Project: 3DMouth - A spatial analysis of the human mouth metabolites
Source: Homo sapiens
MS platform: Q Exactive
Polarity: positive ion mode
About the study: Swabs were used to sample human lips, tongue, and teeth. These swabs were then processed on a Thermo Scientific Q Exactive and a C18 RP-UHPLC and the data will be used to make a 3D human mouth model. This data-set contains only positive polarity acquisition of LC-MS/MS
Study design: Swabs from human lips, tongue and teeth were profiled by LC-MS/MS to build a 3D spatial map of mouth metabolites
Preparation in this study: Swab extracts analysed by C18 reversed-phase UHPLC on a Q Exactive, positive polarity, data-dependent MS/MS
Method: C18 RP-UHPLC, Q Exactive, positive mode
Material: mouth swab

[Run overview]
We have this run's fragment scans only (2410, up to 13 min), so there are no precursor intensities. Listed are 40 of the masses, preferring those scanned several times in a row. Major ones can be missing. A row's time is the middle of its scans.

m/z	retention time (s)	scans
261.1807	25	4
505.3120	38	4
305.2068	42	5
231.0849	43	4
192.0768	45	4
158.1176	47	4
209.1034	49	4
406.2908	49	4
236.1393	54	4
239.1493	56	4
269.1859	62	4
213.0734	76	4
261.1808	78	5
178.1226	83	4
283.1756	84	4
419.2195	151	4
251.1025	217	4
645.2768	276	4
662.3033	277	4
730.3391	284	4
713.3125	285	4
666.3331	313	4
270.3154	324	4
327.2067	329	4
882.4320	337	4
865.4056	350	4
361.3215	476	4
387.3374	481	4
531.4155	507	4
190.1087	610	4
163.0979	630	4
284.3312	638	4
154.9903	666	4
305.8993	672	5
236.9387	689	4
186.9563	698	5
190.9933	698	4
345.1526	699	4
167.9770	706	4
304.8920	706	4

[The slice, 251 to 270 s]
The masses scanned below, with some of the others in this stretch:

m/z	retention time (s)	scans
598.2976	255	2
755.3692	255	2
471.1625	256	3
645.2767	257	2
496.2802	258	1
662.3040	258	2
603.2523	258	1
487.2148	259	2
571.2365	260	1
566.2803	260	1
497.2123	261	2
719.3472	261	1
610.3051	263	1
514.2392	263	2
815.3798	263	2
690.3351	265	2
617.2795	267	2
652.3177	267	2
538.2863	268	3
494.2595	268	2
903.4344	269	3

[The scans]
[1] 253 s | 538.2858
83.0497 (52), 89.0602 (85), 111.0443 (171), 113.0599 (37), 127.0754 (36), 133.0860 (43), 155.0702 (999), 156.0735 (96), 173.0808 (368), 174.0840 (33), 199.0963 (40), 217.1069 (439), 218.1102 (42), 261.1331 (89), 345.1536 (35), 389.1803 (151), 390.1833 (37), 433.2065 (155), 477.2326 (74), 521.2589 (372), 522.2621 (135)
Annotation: Ion C24H44NO12+, likely [M+NH4]+ of C24H40O12; structure open. Likely class: Carboxylic acids and derivatives.
Assigned peaks:
- m/z 521.2589 C24H41O12+ (loss of NH3)
- m/z 477.2326 C22H37O11+ (loss of C2H7NO)
- m/z 433.2065 C20H33O10+
- m/z 389.1803 C18H29O9+
- m/z 261.1331 C12H21O6+
- m/z 217.1069 C10H17O5+
- m/z 199.0963 C10H15O4+
- m/z 133.0860 C6H13O3+
- m/z 111.0443 C6H7O2+
- m/z 89.0602 C4H9O2+
- m/z 83.0497 C5H7O+

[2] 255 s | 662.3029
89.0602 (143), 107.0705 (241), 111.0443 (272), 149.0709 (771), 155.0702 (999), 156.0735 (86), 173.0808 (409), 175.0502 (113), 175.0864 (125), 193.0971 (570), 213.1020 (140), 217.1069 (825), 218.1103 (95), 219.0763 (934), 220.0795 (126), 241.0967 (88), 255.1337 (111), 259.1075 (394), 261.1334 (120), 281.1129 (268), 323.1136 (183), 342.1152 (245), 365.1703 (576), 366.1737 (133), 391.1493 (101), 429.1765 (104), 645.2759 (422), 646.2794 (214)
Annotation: Ion formula probably C31H44N5O11+.
Assigned peaks:
- m/z 646.2794 C30H40N5O11+ (loss of CH4)
- m/z 645.2759 C31H41N4O11+ (loss of NH3)
- m/z 255.1337 C12H19N2O4+
- m/z 219.0763 C11H11N2O3+
- m/z 217.1069 C10H17O5+
- m/z 213.1020 C13H13N2O+
- m/z 193.0971 C10H13N2O2+
- m/z 175.0502 C9H7N2O2+
- m/z 149.0709 C8H9N2O+
- m/z 111.0443 C6H7O2+
- m/z 107.0705 C4H11O3+
- m/z 89.0602 C4H9O2+

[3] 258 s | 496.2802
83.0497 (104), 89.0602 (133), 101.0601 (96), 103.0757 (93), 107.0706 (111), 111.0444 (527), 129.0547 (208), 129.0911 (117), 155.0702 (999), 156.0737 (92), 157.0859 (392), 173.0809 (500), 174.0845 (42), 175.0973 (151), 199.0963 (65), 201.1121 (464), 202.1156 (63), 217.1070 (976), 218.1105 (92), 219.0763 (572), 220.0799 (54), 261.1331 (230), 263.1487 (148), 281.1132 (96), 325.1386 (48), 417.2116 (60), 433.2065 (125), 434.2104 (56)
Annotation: Ion formula probably C22H42NO11+.
Assigned peaks:
- m/z 433.2065 C20H33O10+
- m/z 417.2116 C20H33O9+
- m/z 263.1487 C12H23O6+
- m/z 261.1331 C12H21O6+
- m/z 217.1070 C10H17O5+
- m/z 201.1121 C10H17O4+
- m/z 199.0963 C10H15O4+
- m/z 175.0973 C8H15O4+
- m/z 157.0859 C8H13O3+
- m/z 129.0911 C7H13O2+
- m/z 129.0547 C6H9O3+
- m/z 111.0444 C6H7O2+
- m/z 107.0706 C4H11O3+
- m/z 103.0757 C5H11O2+
- m/z 101.0601 C5H9O2+
- m/z 89.0602 C4H9O2+
- m/z 83.0497 C5H7O+

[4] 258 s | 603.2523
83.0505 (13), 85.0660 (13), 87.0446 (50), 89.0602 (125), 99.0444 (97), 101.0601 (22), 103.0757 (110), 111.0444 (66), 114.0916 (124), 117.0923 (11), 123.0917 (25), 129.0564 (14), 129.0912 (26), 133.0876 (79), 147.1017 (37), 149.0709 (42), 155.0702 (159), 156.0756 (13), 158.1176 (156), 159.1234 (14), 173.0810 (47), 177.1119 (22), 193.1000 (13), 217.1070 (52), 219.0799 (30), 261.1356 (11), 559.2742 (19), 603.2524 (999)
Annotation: Small ions: 89.0602 C4H9O2+, 87.0446 C4H7O2+. Commonly read as 89.0602 (polyethylene glycol unit), though other structures fit.

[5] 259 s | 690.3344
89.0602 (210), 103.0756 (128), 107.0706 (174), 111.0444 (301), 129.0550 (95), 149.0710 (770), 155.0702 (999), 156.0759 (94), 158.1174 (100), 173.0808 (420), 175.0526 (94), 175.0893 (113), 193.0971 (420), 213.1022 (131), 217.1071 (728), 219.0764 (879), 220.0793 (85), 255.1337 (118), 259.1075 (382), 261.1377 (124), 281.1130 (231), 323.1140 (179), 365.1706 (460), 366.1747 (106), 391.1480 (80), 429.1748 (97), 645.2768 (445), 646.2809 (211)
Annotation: Precursor loses C2H7N to 645.2768. Small ions: 107.0706 C4H11O3+, 89.0602 C4H9O2+. Commonly read as 89.0602 (polyethylene glycol unit), though other structures fit.

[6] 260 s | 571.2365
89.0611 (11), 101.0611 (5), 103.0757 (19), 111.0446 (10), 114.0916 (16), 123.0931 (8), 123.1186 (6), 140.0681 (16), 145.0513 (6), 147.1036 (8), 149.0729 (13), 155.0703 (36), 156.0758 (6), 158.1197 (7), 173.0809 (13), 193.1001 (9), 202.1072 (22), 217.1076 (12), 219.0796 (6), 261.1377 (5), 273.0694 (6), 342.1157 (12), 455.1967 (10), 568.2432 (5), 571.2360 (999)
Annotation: Small ions: 158.1197 C8H16NO2+, 123.1186 C9H15+, 123.0931 C7H11N2+, 89.0611 C4H9O2+. Commonly read as 89.0611 (polyethylene glycol unit), though other structures fit.

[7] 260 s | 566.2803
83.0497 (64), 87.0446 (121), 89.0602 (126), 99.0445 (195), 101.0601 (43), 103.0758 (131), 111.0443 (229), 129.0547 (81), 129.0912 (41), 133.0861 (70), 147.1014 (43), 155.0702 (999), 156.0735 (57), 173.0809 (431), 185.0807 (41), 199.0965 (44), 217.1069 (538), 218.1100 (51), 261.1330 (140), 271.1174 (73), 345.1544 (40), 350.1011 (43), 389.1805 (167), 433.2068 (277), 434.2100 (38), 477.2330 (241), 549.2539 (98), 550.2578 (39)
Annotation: Candidate ion formulas, none certain: C25H44NO13+ 0.58; C29H44NO8S+ 0.11. The first would be C25H40O13 as [M+NH4]+. Under C25H44NO13+: assigned product ions: 549.2539 C25H41O13+, 477.2330 C22H37O11+, 433.2068 C20H33O10+, 389.1805 C18H29O9+, 271.1174 C13H19O6+, 261.1330 C12H21O6+, 217.1069 C10H17O5+, 199.0965 C10H15O4+, 185.0807 C9H13O4+, 147.1014 C7H15O3+, 133.0861 C6H13O3+, 129.0912 C7H13O2+, 129.0547 C6H9O3+, 111.0443 C6H7O2+, 103.0758 C5H11O2+, 101.0601 C5H9O2+, 99.0445 C5H7O2+, 89.0602 C4H9O2+, 87.0446 C4H7O2+, 83.0497 C5H7O+.

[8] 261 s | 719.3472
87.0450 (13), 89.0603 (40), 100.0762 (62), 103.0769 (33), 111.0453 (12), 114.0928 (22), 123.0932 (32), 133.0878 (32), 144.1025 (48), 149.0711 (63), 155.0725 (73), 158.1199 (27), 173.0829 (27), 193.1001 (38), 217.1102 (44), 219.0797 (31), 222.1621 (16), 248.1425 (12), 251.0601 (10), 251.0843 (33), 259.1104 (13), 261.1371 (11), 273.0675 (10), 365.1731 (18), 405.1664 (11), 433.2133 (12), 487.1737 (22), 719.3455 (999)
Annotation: Ion C32H56NaO16+, likely [M+Na]+ of C32H56O16; structure open. Another ion of the same compound would help confirm this.
Assigned peaks:
- m/z 719.3455 precursor
- m/z 217.1102 C10H17O5+
- m/z 133.0878 C6H13O3+
- m/z 111.0453 C6H7O2+
- m/z 103.0769 C5H11O2+
- m/z 89.0603 C4H9O2+
- m/z 87.0450 C4H7O2+

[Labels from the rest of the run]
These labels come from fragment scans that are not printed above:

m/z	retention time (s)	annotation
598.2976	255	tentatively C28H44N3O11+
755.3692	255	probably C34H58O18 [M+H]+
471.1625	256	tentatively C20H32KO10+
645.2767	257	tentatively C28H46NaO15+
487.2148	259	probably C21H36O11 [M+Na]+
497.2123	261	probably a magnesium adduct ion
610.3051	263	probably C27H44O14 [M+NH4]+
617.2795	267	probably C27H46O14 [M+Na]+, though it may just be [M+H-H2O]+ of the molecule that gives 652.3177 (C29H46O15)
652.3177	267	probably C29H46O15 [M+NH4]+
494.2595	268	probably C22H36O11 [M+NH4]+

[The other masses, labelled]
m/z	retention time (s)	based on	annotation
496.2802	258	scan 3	tentatively C22H42NO11+
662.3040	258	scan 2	tentatively C31H44N5O11+
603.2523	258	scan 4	not assigned
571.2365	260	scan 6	not assigned
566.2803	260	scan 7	not assigned
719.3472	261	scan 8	probably C32H56O16 [M+Na]+
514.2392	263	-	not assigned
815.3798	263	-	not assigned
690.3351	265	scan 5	not assigned
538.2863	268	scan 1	probably C24H40O12 [M+NH4]+
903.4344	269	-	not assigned